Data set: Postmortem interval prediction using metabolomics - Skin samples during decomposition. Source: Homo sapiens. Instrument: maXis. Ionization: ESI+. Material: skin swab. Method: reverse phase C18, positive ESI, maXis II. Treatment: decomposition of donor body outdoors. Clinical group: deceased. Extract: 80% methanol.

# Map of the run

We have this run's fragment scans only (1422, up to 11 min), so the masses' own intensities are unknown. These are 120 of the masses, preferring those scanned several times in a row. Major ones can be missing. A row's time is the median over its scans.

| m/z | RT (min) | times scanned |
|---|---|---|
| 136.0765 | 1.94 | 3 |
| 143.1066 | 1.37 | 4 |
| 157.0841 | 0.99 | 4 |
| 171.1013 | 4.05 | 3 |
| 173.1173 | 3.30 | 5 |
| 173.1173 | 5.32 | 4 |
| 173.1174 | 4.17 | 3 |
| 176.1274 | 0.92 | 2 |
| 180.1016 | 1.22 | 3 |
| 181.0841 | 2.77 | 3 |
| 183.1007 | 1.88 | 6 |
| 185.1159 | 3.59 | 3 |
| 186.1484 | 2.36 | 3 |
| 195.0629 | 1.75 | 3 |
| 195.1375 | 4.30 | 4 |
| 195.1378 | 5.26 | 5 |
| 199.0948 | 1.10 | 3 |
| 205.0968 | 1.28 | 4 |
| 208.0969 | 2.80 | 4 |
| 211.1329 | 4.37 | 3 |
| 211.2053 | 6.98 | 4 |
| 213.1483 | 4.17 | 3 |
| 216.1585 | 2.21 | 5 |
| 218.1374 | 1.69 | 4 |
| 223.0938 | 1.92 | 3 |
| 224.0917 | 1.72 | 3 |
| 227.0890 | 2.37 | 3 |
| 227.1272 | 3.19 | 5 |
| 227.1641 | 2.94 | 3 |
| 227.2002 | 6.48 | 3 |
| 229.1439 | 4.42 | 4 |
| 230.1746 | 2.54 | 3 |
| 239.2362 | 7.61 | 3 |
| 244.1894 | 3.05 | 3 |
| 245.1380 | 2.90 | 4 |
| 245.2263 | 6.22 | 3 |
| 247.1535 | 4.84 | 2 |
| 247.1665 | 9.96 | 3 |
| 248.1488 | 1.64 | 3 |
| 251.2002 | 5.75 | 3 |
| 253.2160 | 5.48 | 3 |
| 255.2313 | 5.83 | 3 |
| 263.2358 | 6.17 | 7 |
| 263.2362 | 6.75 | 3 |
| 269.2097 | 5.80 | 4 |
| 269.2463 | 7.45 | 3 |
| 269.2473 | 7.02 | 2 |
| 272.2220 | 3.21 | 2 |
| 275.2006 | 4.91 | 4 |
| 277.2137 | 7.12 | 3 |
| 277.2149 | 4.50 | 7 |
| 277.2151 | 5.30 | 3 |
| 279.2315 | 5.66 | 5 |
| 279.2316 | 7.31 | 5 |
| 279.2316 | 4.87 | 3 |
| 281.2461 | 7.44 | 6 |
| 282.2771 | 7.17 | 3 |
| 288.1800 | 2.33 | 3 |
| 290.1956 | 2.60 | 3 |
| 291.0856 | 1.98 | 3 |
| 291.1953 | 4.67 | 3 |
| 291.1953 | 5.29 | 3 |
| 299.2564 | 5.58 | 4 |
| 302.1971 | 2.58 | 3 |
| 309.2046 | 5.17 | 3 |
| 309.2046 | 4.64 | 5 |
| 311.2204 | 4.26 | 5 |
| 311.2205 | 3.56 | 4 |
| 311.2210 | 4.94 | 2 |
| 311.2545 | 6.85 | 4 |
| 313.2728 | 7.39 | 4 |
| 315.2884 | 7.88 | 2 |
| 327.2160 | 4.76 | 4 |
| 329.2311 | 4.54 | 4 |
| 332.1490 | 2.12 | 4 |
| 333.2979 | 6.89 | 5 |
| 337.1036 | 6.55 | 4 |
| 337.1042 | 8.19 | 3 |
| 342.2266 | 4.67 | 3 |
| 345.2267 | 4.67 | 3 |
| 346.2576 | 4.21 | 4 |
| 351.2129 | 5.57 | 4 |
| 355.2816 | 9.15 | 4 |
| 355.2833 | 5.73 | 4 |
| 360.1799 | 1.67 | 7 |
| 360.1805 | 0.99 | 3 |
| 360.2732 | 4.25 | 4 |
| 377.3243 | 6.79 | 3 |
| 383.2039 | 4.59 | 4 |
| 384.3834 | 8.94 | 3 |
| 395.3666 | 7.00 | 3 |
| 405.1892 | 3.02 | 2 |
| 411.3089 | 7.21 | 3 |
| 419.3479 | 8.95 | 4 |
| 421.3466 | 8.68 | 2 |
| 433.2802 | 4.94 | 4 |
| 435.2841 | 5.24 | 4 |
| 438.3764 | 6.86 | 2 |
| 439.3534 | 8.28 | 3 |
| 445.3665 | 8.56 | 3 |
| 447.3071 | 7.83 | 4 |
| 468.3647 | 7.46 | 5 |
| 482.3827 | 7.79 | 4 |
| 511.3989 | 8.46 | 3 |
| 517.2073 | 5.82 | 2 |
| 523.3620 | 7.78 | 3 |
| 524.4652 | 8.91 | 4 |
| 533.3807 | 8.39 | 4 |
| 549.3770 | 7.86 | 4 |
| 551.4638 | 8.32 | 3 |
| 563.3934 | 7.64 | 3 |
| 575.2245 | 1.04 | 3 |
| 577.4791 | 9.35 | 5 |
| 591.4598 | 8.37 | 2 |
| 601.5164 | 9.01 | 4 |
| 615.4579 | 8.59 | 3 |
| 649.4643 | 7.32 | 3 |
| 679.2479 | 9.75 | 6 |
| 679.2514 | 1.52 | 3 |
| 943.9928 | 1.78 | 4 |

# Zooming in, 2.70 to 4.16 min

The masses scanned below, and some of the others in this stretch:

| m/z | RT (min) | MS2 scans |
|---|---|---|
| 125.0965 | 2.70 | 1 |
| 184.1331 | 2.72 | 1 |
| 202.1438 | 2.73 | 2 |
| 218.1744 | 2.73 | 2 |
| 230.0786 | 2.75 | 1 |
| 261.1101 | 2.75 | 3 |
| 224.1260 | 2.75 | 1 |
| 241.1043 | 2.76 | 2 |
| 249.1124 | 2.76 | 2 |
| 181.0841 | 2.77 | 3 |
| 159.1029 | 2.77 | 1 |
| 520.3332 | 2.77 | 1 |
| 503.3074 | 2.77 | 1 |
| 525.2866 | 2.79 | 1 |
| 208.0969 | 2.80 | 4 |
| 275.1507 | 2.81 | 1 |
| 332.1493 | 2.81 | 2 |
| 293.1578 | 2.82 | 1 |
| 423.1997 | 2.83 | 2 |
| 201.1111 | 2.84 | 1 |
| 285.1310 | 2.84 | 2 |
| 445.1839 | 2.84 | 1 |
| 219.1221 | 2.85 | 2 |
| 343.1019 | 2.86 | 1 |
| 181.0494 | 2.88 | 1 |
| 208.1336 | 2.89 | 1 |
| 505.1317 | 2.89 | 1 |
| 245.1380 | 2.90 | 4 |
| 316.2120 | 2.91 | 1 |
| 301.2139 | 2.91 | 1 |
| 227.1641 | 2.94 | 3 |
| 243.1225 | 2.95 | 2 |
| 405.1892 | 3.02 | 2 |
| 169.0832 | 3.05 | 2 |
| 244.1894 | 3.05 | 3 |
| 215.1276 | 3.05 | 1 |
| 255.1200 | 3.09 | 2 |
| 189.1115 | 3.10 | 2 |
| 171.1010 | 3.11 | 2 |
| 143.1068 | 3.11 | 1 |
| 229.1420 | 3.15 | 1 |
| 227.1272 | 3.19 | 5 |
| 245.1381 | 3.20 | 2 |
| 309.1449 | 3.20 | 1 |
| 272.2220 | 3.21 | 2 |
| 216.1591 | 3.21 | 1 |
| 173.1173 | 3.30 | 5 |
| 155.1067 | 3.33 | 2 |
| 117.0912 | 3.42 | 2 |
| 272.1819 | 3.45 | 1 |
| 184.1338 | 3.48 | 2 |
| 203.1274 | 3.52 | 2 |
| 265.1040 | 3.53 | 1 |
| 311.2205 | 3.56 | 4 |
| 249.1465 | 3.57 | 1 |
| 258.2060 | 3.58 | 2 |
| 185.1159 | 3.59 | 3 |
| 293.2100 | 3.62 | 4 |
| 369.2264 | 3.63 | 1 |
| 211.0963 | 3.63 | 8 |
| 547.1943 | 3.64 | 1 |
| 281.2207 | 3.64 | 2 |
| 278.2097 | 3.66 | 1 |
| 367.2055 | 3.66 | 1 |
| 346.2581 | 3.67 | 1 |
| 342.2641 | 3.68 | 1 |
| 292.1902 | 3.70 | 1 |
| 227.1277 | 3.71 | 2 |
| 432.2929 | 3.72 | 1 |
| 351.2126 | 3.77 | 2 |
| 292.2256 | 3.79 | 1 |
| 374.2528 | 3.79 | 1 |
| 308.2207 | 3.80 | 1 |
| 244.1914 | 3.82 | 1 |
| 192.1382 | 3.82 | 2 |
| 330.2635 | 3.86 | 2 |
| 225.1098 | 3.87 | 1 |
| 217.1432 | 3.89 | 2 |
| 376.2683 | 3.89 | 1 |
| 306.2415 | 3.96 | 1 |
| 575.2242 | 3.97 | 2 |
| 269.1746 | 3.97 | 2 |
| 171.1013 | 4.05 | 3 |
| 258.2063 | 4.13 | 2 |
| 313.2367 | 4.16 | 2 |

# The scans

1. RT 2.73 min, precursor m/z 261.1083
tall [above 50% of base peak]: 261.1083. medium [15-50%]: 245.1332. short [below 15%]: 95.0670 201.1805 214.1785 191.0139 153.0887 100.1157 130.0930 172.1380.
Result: Tentative composition C13H18NaO4+. This ion alone may not settle the call.

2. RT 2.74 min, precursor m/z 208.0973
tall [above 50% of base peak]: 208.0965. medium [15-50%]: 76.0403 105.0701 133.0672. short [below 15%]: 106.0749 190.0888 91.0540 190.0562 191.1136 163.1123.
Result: Precursor loses C2H5NO2 to 133.0672. Likely formula C11H13NO3 ([M+H]+, ion C11H14NO3+). A better scan would help confirm this. (p = 0.92).
Chance of each structure for C11H13NO3 [M+H]+: Phenylpropionylglycine, O=C(O)CNC(=O)CCc1ccccc1 0.19; not listed 0.81

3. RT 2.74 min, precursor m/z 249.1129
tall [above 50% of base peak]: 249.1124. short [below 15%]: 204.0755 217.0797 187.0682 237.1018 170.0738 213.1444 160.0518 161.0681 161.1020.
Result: Tentative composition C14H17O4+. A better scan would help confirm this.

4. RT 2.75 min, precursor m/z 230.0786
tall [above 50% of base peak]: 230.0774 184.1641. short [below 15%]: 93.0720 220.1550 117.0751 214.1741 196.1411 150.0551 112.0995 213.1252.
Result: Appears at about the same time as scan 2, and together they fit one molecule, C11H13NO3, as [M+H]+ there and [M+Na]+ here. So this ion is probably C11H13NNaO3+.

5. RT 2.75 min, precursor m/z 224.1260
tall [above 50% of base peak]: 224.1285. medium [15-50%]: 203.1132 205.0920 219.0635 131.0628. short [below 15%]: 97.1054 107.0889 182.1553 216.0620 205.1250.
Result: Ion formula C10H19NNaO3+; adduct and structure open. This ion alone may not settle the call. Much of the strong signal is not assigned to this ion.

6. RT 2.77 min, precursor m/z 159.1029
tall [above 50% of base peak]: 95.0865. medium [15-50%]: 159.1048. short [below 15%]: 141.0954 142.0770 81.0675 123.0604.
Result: Precursor loses CH2O2 + H2O to 95.0865. Likely formula C8H14O3 ([M+H]+, ion C8H15O3+). A better scan would help confirm this. (p = 0.70)

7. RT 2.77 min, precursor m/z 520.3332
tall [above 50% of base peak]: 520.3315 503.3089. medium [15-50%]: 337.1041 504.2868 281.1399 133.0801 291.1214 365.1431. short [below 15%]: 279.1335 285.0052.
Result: Precursor loses NH3 to 503.3089. Tentative composition C22H50NO12+. A better scan would help confirm this.

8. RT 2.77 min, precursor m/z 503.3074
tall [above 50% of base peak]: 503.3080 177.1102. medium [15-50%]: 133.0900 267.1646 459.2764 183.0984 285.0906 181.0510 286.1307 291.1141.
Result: Tentative composition C22H47O12+. A better scan would help confirm this. Much of the strong signal is not assigned to this ion.

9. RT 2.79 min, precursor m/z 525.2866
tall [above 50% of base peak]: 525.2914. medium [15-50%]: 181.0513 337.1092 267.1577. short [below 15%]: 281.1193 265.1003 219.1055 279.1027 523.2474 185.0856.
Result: Tentative composition C22H46NaO12+. This ion alone may not settle the call.

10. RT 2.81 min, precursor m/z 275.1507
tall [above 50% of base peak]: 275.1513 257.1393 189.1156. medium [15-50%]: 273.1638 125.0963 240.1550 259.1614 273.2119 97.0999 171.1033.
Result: Precursor loses H2O to 257.1393. Low-mass fragments fit 97.0999 C7H13+. Formula: undetermined. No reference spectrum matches.

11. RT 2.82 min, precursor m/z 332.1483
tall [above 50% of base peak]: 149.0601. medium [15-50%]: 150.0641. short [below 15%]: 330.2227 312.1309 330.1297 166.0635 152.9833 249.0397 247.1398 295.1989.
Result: Tentative composition C18H22NO5+. (p = 0.54)

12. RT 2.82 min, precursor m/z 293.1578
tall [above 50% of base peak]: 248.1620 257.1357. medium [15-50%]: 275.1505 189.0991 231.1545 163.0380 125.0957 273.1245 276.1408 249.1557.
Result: Precursor loses H2O to 275.1505, 2 H2O to 257.1357. Candidate ion formulas, none certain: C13H25O7+, score 0.60. If right, neutral C13H24O7, [M+H]+. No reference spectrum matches.

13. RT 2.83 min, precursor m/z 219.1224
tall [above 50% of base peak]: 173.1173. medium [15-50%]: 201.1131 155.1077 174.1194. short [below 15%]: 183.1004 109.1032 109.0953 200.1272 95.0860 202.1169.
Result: Likely formula C10H18O5 ([M+H]+, ion C10H19O5+). (p = 0.96).
Chance of each structure for C10H18O5 [M+H]+: 2-Hydroxydecanedioic acid, O=C(O)CCCCCCCC(O)C(=O)O 0.29; not listed 0.71

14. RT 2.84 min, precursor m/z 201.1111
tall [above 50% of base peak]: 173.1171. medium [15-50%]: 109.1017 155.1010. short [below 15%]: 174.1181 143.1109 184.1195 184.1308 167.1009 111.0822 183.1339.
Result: Comes out with scan 13, and together they fit one molecule, C10H18O5, as [M+H]+ there and [M+H-H2O]+ here. The ion is then C10H17O4+.
Chance of each structure for C10H16O4 [M+H]+: Camphoric acid, CC1(C(=O)O)CCC(C(=O)O)C1(C)C 0.39; not listed 0.61

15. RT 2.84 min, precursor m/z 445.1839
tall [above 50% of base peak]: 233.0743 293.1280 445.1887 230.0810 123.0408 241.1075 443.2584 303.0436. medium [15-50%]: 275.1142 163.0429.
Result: Ion formula C22H30NaO8+; adduct and structure open. This ion alone may not settle the call. (p = 0.95)

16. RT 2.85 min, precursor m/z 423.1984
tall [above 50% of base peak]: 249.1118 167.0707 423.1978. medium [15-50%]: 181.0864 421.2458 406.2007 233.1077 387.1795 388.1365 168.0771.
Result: Precursor loses 2 H2O to 387.1795. Tentatively 5,5'-Dimethoxysecoisolariciresinol, COc1cc(CC(CO)C(CO)Cc2cc(OC)c(O)c(OC)c2)cc(OC)c1O (C22H30O8, [M+H]+). (p = 0.52). Class: Dibenzylbutane lignans. A better scan would help confirm this.
Chance of each structure for C22H30O8 [M+H]+: 5,5'-Dimethoxysecoisolariciresinol, COc1cc(CC(CO)C(CO)Cc2cc(OC)c(O)c(OC)c2)cc(OC)c1O 0.52; not listed 0.48

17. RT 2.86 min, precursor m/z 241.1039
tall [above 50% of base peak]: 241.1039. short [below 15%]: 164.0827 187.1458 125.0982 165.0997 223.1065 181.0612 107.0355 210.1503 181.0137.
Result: Tentative composition C10H18NaO5+. This ion alone may not settle the call.

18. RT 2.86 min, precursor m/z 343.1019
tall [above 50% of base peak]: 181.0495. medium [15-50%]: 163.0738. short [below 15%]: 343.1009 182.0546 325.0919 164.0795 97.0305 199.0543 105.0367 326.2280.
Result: Precursor loses C6H10O5 to 181.0495. Likely formula C15H18O9 ([M+H]+, ion C15H19O9+). A better scan would help confirm this. (p = 0.74)

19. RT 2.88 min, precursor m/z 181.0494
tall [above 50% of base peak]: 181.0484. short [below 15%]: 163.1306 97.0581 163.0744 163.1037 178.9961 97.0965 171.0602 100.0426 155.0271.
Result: Tentative composition C9H9O4+. A better scan would help confirm this.

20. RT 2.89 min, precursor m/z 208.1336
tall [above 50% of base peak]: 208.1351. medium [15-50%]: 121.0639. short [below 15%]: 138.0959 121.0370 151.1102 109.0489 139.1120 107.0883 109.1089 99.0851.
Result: Ion formula C12H18NO2+; adduct and structure open. A better scan would help confirm this.

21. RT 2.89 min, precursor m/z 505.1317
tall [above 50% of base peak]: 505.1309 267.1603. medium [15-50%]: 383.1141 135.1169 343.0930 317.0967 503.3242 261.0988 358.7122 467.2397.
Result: Ion formula C22H26NaO12+; adduct and structure open. This ion alone may not settle the call.

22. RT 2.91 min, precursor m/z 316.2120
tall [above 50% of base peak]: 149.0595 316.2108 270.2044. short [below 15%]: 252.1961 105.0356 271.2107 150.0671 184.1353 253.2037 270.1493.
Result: Precursor loses CH2O2 + H2O to 252.1961. Peaks explained: 270.2044 C15H28NO3+, 252.1961 C15H26NO2+, 184.1353 C10H18NO2+, 149.0595 C9H9O2+. Tentative composition C16H30NO5+. (p = 0.71)

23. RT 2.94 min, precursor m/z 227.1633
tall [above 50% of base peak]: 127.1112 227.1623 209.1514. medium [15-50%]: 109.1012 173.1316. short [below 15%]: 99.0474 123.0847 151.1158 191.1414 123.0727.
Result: Precursor loses 3 H2O to 173.1316. Peaks explained: 209.1514 C13H21O2+, 127.1112 C8H15O+, 109.1012 C8H13+. Likely formula C13H22O3 ([M+H]+, ion C13H23O3+). (p = 0.81)

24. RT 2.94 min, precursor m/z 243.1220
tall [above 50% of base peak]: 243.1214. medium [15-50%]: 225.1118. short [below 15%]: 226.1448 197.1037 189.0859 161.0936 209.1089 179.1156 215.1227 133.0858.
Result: Precursor loses H2O to 225.1118. Tentative composition C12H19O5+.

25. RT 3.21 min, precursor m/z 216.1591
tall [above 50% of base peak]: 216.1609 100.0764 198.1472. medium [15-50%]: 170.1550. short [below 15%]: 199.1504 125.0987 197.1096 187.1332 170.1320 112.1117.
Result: Assigned ions: 198.1472 C11H20NO2+, 187.1332 C10H19O3+, 170.1550 C10H20NO+, 100.0764 C5H10NO+. Likely formula C11H21NO3 ([M+H]+, ion C11H22NO3+). (p = 0.91)

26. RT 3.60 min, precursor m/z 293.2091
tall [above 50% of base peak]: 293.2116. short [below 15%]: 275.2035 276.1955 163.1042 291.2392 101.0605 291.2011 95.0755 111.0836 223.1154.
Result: Tentative composition C18H29O3+.

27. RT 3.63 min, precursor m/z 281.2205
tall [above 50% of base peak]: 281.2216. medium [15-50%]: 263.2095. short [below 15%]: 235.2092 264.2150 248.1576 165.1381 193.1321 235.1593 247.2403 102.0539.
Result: Precursor loses H2O to 263.2095. Tentative composition C16H29N2O2+. A better scan would help confirm this. (p = 0.80)

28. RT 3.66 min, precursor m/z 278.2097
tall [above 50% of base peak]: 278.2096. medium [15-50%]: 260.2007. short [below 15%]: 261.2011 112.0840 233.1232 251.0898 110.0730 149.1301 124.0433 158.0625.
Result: Precursor loses H2O to 260.2007. Tentative composition C17H28NO2+.

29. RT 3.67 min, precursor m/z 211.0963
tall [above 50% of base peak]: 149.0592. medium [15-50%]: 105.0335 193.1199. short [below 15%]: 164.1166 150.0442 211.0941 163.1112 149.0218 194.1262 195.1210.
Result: Fragment formulas: 149.0592 C9H9O2+, 149.0218 C8H5O3+, 105.0335 C7H5O+. Likely formula C11H14O4 ([M+H]+, ion C11H15O4+). (p = 0.81).
Chance of each structure for C11H14O4 [M+H]+: 2-(2-Hydroxyethoxy)ethyl benzoate, O=C(OCCOCCO)c1ccccc1 0.15; not listed 0.85

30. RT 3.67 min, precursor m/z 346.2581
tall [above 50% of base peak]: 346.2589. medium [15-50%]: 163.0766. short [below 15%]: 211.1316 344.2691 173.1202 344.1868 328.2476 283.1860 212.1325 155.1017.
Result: Precursor loses H2O to 328.2476. Tentative composition C18H36NO5+. A better scan would help confirm this.

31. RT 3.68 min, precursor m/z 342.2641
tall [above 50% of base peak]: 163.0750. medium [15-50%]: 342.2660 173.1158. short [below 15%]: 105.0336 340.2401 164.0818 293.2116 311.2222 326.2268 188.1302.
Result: Peaks explained: 173.1158 C9H17O3+, 163.0750 C10H11O2+, 105.0336 C7H5O+. Tentative composition C19H36NO4+. (p = 0.50)

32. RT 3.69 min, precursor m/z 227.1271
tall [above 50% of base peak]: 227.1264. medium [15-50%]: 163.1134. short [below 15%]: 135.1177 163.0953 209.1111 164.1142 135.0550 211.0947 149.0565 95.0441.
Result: Precursor loses CH2O2 + H2O to 163.1134. Tentative composition C12H19O4+.

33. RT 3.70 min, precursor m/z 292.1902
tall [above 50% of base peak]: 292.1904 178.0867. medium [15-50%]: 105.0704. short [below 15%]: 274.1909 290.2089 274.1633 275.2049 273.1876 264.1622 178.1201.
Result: Tentative composition C17H26NO3+.

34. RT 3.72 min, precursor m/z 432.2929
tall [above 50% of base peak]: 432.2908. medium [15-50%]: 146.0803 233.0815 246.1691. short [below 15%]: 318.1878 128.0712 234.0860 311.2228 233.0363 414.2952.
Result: Low-mass fragments fit 146.0803 C6H12NO3+. Formula: undetermined. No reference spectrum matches.

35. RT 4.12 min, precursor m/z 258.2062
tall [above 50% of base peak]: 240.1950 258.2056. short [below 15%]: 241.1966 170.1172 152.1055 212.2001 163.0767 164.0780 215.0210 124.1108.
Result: Likely formula C14H27NO3 ([M+H]+, ion C14H28NO3+). (p = 0.96). Class: Fatty Acyls.
Chance of each structure for C14H27NO3 [M+H]+: 9-oxo-9-(pentylamino)nonanoic acid, CCCCCNC(=O)CCCCCCCC(=O)O 0.26; CCC(C)CNC(=O)CCCCCCCC(=O)O (in silico) 0.07; not listed 0.67

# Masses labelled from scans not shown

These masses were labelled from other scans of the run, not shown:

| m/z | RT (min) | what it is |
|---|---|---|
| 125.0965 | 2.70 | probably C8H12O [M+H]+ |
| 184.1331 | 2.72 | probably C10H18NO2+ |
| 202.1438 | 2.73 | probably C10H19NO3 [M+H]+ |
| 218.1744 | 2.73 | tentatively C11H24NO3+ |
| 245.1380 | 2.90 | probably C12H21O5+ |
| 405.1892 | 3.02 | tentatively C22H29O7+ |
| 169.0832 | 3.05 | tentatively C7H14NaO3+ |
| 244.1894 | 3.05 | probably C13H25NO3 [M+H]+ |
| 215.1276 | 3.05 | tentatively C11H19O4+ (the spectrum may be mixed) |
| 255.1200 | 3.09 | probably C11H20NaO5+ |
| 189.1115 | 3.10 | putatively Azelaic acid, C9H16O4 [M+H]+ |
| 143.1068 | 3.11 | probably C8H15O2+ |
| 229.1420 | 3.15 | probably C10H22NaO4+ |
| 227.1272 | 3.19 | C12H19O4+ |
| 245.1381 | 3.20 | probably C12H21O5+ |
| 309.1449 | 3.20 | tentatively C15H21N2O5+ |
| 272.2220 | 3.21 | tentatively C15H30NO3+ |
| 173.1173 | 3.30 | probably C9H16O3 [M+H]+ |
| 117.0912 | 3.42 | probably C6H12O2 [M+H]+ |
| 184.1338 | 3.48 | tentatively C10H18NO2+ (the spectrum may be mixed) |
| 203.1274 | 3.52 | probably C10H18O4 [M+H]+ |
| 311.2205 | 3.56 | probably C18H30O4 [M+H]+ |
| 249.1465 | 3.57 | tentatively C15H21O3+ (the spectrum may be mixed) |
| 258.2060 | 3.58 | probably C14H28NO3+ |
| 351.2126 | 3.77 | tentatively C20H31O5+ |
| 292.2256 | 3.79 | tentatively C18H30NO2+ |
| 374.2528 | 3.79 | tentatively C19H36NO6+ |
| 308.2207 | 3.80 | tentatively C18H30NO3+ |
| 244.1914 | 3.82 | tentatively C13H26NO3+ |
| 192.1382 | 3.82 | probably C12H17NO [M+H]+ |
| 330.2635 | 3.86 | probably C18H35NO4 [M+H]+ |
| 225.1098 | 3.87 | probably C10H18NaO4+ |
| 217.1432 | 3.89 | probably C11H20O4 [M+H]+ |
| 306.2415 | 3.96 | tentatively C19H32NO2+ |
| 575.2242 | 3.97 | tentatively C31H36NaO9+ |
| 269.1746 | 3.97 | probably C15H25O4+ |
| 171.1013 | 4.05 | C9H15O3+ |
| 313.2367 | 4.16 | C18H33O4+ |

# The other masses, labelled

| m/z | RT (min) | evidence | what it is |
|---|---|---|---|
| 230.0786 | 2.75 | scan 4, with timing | probably [M+Na]+ of the molecule that gives 208.0969 (C11H13NO3) |
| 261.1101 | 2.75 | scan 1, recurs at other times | tentatively C13H18NaO4+ (perhaps background, or a peak's tail) |
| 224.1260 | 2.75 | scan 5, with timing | probably [M+Na]+ of the molecule that gives 202.1438 (C10H19NO3) |
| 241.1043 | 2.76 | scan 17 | tentatively C10H18NaO5+ |
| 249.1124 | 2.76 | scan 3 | tentatively C14H17O4+ |
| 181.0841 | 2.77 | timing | probably [M+Na]+ of the molecule that gives 159.1029 (C8H14O3) |
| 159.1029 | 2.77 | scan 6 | probably C8H14O3 [M+H]+ |
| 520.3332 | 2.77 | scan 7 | tentatively C22H50NO12+ |
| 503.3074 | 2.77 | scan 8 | tentatively C22H47O12+ (the spectrum may be mixed) |
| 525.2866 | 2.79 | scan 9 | tentatively C22H46NaO12+ |
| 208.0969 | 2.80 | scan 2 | probably C11H13NO3 [M+H]+ |
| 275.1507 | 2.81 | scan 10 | unassigned |
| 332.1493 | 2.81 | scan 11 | tentatively C18H22NO5+ |
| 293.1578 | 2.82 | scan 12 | unassigned |
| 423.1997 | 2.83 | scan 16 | tentatively 5,5'-Dimethoxysecoisolariciresinol, C22H30O8 [M+H]+ |
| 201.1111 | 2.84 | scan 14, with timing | probably [M+H-H2O]+ of the molecule that gives 219.1221 (C10H18O5) |
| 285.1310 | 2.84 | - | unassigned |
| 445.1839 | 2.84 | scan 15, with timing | probably [M+Na]+ of the molecule that gives 423.1997 (tentatively 5,5'-Dimethoxysecoisolariciresinol) |
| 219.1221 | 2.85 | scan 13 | probably C10H18O5 [M+H]+ |
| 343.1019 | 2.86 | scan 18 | probably C15H18O9 [M+H]+ |
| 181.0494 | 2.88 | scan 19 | tentatively C9H9O4+ |
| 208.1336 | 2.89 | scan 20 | probably C12H18NO2+ |
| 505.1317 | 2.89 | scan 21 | probably C22H26NaO12+ |
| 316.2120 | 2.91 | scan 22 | tentatively C16H30NO5+ |
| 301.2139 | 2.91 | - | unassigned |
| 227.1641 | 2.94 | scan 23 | probably C13H22O3 [M+H]+ |
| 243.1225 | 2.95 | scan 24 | tentatively C12H19O5+ |
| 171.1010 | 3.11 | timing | probably [M+H-H2O]+ of the molecule that gives 189.1115 (putatively Azelaic acid) |
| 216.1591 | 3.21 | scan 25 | probably C11H21NO3 [M+H]+ |
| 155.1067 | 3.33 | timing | probably [M+H-H2O]+ of the molecule that gives 173.1173 (C9H16O3) |
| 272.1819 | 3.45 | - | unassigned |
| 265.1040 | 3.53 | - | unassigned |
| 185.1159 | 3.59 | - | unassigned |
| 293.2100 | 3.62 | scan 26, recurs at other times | tentatively C18H29O3+ (perhaps background, or a peak's tail) |
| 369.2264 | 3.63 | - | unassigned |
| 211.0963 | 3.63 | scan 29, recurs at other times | probably C11H14O4 [M+H]+ (perhaps background, or a peak's tail) |
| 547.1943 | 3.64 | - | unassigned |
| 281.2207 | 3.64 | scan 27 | tentatively C16H29N2O2+ |
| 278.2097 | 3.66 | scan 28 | tentatively C17H28NO2+ |
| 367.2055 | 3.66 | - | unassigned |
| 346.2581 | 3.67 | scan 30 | tentatively C18H36NO5+ |
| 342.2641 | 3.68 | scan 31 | tentatively C19H36NO4+ |
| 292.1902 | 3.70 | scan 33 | tentatively C17H26NO3+ |
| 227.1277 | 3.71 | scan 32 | tentatively C12H19O4+ |
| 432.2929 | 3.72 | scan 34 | unassigned |
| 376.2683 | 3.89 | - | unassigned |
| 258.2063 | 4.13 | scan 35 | probably C14H27NO3 [M+H]+ |

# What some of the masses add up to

- At 2.73 min, 2 masses probably come from one molecule, C10H19NO3: 202.1438 [M+H]+ and 224.1260 [M+Na]+.
- At 2.77 min, 2 masses probably come from one molecule, C8H14O3: 159.1029 [M+H]+ and 181.0841 [M+Na]+.
- At 2.80 min, 2 masses probably come from one molecule, C11H13NO3: 208.0969 [M+H]+ and 230.0786 [M+Na]+.
- At 2.83 min, 2 masses probably come from one molecule, tentatively 5,5'-Dimethoxysecoisolariciresinol (C22H30O8): 423.1997 [M+H]+ and 445.1839 [M+Na]+.
- At 2.85 min, 2 masses probably come from one molecule, C10H18O5: 219.1221 [M+H]+ and 201.1111 [M+H-H2O]+.
- At 3.10 min, 2 masses probably come from one molecule, putatively Azelaic acid (C9H16O4): 189.1115 [M+H]+ and 171.1010 [M+H-H2O]+.
- At 3.30 min, 2 masses probably come from one molecule, C9H16O3: 173.1173 [M+H]+ and 155.1067 [M+H-H2O]+.